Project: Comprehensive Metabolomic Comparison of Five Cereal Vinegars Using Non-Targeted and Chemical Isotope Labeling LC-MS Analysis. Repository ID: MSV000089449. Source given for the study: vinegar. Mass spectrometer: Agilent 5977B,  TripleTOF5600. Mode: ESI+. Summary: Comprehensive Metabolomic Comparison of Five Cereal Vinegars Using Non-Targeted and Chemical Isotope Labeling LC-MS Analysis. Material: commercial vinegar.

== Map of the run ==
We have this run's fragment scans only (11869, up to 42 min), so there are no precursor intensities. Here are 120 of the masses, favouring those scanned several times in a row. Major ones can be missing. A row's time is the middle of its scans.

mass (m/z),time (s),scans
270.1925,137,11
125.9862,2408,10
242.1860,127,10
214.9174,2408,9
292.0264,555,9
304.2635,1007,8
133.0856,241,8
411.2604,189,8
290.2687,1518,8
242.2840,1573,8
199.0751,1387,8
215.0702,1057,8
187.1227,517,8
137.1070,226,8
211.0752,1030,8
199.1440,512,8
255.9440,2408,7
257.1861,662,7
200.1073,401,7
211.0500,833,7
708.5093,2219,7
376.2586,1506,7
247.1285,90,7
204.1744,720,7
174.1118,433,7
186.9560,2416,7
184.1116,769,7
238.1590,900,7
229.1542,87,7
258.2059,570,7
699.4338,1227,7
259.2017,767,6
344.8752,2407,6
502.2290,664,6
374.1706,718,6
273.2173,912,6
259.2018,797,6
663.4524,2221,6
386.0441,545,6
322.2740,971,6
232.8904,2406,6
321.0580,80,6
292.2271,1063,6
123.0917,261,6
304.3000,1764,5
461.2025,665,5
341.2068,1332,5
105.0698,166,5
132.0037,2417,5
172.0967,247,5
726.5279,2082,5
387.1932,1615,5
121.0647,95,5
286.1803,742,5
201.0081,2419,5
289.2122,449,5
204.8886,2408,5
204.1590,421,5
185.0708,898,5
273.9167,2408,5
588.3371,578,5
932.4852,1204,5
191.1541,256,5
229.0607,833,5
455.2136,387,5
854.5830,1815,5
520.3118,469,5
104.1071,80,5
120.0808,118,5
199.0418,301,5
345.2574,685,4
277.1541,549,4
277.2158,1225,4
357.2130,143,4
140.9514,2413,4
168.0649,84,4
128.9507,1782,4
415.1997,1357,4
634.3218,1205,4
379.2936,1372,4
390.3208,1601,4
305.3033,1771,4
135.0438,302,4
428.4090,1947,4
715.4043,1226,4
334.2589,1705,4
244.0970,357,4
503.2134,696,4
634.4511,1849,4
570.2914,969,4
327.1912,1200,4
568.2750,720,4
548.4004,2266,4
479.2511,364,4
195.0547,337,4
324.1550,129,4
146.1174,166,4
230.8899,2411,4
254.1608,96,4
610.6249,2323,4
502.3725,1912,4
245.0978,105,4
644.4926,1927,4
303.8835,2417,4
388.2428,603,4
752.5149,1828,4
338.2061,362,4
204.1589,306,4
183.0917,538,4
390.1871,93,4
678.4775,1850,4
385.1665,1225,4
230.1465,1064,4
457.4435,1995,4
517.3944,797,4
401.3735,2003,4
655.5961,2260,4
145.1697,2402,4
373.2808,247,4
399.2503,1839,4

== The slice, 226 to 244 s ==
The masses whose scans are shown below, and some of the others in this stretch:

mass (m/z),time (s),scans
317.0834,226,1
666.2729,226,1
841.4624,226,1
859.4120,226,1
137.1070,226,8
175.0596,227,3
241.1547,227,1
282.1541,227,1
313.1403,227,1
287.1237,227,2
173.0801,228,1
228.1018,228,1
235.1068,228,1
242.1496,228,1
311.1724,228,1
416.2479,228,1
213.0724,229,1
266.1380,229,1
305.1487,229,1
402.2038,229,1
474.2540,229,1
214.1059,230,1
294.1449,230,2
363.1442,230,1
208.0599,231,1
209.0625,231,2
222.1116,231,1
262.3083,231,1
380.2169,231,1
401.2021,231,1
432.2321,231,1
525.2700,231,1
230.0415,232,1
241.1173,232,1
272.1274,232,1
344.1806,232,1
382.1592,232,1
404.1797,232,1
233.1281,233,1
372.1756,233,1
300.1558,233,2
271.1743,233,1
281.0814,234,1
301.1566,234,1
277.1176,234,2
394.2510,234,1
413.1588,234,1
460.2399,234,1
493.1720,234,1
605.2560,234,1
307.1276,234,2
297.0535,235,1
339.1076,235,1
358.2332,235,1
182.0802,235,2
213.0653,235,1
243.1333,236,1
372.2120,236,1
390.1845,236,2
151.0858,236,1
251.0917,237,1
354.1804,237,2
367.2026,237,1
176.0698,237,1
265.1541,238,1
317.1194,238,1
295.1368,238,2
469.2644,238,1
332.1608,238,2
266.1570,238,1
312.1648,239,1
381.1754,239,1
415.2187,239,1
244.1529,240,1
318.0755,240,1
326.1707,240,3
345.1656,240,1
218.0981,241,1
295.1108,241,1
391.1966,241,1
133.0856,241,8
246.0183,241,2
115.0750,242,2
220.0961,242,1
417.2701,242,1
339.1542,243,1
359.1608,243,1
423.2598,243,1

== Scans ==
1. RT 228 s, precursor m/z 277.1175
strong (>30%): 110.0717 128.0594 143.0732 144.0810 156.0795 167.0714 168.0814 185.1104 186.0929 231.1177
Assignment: Ion C14H17N2O4+, likely [M+H]+ of C14H16N2O4; structure open.
Structure candidates for C14H16N2O4 [M+H]+, most likely first:
O=C(O)C1Cc2c([nH]c3ccccc23)C(C(O)CO)N1 30%
O=C(O)C1CC2C(=Nc3ccccc32)C(CO)(CO)N1 16%
other 54%

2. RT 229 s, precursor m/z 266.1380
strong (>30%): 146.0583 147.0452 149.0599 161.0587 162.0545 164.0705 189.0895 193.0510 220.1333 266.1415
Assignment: Ranked ion formulas (unconfirmed): C14H20NO4+ 0.90. The first would be C14H19NO4 as [M+H]+. Losses from the precursor: CH2O2 to 220.1333.

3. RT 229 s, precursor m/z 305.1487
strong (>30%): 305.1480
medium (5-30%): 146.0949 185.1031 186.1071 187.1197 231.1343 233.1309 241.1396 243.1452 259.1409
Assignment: Not annotated.

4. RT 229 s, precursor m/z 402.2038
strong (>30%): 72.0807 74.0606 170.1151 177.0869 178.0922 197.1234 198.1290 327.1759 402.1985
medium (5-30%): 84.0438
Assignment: Ion formula probably C17H29N4O7+. What was isolated is the M+1 isotope of that ion.

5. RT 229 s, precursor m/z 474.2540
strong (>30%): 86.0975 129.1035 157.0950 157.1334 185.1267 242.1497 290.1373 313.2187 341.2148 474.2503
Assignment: By mass alone: 129.1035 C6H13N2O+, 86.0975 C5H12N+.

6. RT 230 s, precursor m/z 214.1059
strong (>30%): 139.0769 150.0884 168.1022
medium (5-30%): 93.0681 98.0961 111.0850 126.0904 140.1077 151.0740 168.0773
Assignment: Ion formula probably C10H16NO4+. Class: Carboxylic acids and derivatives.

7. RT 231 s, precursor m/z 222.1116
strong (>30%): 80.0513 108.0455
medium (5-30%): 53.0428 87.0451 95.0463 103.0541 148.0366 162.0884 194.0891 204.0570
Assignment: By mass alone: 108.0455 C6H6NO+, 103.0541 C8H7+, 87.0451 C4H7O2+.

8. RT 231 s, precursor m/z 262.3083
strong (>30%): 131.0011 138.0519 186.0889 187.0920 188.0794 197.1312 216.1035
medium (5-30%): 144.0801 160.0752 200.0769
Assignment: Not annotated.

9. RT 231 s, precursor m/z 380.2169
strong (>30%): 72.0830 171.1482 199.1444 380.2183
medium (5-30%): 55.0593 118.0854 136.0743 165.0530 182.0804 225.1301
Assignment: [M+H]+ of C19H29N3O5; a weak lead is Val-Val-Tyr, CC(C)C(N)C(=O)NC(C(=O)NC(Cc1ccc(O)cc1)C(=O)O)C(C)C or something close to it. Class: Polypeptides.
Structure candidates for C19H29N3O5 [M+H]+, most likely first:
Val-Val-Tyr, CC(C)C(N)C(=O)NC(C(=O)NC(Cc1ccc(O)cc1)C(=O)O)C(C)C 40%
other 60%

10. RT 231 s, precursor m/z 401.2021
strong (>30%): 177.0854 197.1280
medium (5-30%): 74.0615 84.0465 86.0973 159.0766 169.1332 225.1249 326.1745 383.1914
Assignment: Ion C17H29N4O7+, likely [M+H]+ of C17H28N4O7; structure open. Class: Polypeptides.

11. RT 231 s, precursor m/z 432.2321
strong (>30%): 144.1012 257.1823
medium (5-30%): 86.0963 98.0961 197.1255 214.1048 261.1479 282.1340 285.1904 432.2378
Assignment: By mass alone: 98.0961 C6H12N+, 86.0963 C5H12N+.

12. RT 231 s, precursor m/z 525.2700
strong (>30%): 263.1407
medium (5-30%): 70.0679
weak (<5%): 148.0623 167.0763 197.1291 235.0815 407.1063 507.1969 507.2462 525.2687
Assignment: Ion formula probably C28H37N4O6+.

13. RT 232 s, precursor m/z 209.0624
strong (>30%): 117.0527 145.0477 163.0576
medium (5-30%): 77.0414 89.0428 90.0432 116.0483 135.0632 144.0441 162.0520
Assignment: Ion formula probably C10H10NO4+. What was isolated is the M+1 isotope of that ion.

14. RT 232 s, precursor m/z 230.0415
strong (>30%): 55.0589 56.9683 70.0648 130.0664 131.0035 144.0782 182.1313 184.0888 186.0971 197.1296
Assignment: Composition C10H9NNaO4+; not identified further. This ion alone may not settle the call. Much of the strong signal is not assigned to this ion.

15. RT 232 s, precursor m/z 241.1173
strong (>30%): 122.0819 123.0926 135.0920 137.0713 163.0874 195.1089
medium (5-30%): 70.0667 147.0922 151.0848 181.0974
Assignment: Losses from the precursor: C2H4O2 to 181.0974. By mass alone: 123.0926 C7H11N2+, 122.0819 C4H12NO3+.

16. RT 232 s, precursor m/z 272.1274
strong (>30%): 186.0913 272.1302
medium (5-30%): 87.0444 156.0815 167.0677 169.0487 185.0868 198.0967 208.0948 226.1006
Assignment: Ion C16H18NO3+, likely [M+H]+ of C16H17NO3; structure open.

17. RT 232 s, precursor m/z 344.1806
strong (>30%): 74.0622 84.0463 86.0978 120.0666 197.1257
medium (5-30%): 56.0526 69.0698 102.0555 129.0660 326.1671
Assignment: Ion formula probably C15H26N3O6+. This scan alone may not settle the call.

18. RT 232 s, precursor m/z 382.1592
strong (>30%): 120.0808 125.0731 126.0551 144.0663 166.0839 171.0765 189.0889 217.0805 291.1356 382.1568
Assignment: By mass alone: 144.0663 C6H10NO3+, 120.0808 C8H10N+.

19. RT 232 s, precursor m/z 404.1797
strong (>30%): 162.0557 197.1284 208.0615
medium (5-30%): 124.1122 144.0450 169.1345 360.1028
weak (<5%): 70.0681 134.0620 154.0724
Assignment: Ranked ion formulas (unconfirmed): C20H26N3O6+ 0.22. By mass alone: 169.1345 C9H17N2O+, 124.1122 C8H14N+.

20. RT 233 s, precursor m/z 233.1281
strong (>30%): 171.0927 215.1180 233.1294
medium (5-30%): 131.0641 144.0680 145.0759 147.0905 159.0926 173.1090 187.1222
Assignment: Ion C13H17N2O2+, likely [M+H]+ of C13H16N2O2; structure open.
Structure candidates for C13H16N2O2 [M+H]+, most likely first:
Pirmagrel, O=C(O)CCCCCc1cccc2cncn12 16%
5-(1-methylbenzimidazol-2-yl)pentanoic acid, Cn1c(CCCCC(=O)O)nc2ccccc21 3%
other 81%

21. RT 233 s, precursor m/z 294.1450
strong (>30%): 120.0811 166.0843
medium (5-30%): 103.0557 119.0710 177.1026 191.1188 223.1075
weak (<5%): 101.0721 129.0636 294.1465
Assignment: Likely Ala-Gly-Phe, CC(N)C(=O)NCC(=O)NC(Cc1ccccc1)C(=O)O or a close isomer (C14H19N3O4, [M+H]+). Class: Polypeptides.

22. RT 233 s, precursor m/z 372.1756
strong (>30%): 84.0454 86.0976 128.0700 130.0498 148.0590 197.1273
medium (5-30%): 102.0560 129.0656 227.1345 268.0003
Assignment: Ion C16H26N3O7+, likely [M+H]+ of C16H25N3O7; structure open.

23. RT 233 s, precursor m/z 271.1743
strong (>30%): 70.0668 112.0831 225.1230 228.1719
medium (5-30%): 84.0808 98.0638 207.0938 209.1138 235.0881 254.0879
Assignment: By mass alone: 84.0808 C5H10N+.

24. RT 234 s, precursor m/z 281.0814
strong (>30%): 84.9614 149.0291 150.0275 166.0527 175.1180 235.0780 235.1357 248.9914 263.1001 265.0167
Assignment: Losses from the precursor: CH2O2 to 235.0780.

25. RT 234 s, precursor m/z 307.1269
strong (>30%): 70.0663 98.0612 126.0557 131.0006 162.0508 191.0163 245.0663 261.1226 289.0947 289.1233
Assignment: Ion formula probably C15H19N2O5+. The call may need more than this one scan.

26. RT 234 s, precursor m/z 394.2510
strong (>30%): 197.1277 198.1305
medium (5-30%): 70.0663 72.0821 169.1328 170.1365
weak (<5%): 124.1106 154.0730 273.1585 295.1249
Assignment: Ranked ion formulas (unconfirmed): C21H36N3O2S+ 0.18. By mass alone: 72.0821 C4H10N+, 70.0663 C4H8N+.

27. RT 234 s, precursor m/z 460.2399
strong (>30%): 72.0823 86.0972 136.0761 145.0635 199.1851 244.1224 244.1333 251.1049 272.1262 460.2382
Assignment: By mass alone: 86.0972 C5H12N+.

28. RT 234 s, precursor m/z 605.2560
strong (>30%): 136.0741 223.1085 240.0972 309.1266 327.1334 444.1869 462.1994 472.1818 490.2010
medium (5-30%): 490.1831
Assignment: Unknown.

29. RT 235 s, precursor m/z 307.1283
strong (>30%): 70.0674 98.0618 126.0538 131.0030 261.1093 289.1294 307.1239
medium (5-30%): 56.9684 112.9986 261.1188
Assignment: No annotation.

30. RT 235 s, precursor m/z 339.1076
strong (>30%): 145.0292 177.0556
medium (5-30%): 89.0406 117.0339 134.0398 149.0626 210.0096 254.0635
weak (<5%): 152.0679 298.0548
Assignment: Ion formula probably C16H19O8+. The call may need more than this one scan.

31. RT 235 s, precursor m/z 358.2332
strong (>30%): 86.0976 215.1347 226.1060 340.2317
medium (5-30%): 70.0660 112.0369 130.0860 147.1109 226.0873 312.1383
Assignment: By mass alone: 86.0976 C5H12N+, 70.0660 C4H8N+.

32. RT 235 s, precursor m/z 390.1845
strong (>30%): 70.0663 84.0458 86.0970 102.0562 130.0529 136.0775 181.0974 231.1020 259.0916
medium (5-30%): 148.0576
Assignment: By mass alone: 102.0562 C4H8NO2+, 86.0970 C5H12N+, 70.0663 C4H8N+.

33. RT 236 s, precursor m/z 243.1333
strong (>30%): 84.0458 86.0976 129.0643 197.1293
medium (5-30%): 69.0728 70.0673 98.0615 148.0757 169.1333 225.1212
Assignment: Losses from the precursor: CH2O2 to 197.1293, C2H2O3 to 169.1333. By mass alone: 86.0976 C5H12N+.

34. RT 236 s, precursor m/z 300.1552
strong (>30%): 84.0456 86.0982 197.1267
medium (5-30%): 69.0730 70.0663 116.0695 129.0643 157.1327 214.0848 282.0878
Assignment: Ion formula probably C13H22N3O5+. This ion alone may not settle the call.

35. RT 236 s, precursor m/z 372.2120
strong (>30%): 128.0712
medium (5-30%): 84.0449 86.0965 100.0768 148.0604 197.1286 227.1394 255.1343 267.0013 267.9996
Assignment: Ion C17H30N3O6+, likely [M+H]+ of C17H29N3O6; structure open.

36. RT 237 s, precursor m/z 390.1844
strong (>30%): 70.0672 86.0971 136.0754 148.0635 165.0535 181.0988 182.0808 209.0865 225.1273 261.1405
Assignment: By mass alone: 86.0971 C5H12N+.

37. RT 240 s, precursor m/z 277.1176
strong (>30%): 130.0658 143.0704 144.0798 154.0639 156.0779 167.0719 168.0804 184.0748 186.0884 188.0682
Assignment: Ranked ion formulas (unconfirmed): C14H17N2O4+ 0.60. The first would be C14H16N2O4 as [M+H]+. By mass alone: 130.0658 C9H8N+.

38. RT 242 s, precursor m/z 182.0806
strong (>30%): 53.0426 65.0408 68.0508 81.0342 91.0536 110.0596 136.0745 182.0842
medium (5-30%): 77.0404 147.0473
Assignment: Ranked ion formulas (unconfirmed): C9H12NO3+ 0.92. The first would be C9H11NO3 as [M+H]+. Losses from the precursor: CH2O2 to 136.0745. By mass alone: 81.0342 C5H5O+, 68.0508 C4H6N+.

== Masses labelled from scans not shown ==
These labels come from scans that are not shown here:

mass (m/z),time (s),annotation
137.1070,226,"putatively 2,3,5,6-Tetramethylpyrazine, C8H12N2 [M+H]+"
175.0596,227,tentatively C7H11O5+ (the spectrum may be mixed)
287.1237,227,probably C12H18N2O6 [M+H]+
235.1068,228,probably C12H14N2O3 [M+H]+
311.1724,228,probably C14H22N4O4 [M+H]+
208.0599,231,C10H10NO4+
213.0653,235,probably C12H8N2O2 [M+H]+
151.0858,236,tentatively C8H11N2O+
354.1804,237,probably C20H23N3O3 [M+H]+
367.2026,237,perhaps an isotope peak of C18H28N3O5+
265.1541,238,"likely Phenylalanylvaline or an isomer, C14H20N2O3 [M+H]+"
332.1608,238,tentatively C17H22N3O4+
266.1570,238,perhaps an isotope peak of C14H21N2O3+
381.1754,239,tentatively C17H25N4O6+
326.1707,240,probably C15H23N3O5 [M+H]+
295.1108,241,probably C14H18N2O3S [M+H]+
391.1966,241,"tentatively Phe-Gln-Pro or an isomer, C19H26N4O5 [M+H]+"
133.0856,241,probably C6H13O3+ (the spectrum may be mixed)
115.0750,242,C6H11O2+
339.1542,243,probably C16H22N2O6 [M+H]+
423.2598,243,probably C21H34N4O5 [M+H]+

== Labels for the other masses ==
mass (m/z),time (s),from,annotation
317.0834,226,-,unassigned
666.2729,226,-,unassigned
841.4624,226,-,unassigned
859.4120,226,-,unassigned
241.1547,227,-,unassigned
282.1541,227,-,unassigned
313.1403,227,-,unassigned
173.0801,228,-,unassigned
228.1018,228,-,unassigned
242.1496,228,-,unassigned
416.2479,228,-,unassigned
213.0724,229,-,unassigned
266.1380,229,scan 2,unassigned
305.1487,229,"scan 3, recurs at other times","unassigned (perhaps background, or a peak's tail)"
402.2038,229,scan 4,perhaps an isotope peak of C17H29N4O7+
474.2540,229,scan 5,unassigned
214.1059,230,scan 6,tentatively C10H16NO4+
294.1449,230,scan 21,"likely Ala-Gly-Phe or an isomer, C14H19N3O4 [M+H]+"
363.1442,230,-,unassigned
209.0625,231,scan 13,perhaps an isotope peak of C10H10NO4+
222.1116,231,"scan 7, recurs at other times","unassigned (perhaps background, or a peak's tail)"
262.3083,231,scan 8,unassigned
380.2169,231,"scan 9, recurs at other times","tentatively Val-Val-Tyr or an isomer, C19H29N3O5 [M+H]+ (perhaps background, or a peak's tail)"
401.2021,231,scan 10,probably C17H28N4O7 [M+H]+
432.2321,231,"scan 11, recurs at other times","unassigned (perhaps background, or a peak's tail)"
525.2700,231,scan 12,tentatively C28H37N4O6+
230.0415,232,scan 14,probably C10H9NNaO4+ (the spectrum may be mixed)
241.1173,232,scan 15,unassigned
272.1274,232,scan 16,probably C16H17NO3 [M+H]+
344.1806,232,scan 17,tentatively C15H26N3O6+
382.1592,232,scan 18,unassigned
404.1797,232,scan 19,unassigned
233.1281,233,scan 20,probably C13H16N2O2 [M+H]+
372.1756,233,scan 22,probably C16H25N3O7 [M+H]+
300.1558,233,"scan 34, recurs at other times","tentatively C13H22N3O5+ (perhaps background, or a peak's tail)"
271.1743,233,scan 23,unassigned
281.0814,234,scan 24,unassigned
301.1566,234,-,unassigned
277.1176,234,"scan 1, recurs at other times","probably C14H16N2O4 [M+H]+ (perhaps background, or a peak's tail)"
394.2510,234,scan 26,unassigned
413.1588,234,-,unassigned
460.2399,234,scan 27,unassigned
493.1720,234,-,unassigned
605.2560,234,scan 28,unassigned
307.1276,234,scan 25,tentatively C15H19N2O5+
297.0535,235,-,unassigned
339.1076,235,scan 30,tentatively C16H19O8+
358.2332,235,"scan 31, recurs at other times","unassigned (perhaps background, or a peak's tail)"
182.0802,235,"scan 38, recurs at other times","unassigned (perhaps background, or a peak's tail)"
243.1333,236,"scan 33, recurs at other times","unassigned (perhaps background, or a peak's tail)"
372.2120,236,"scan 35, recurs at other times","probably C17H29N3O6 [M+H]+ (perhaps background, or a peak's tail)"
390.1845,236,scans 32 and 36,unassigned
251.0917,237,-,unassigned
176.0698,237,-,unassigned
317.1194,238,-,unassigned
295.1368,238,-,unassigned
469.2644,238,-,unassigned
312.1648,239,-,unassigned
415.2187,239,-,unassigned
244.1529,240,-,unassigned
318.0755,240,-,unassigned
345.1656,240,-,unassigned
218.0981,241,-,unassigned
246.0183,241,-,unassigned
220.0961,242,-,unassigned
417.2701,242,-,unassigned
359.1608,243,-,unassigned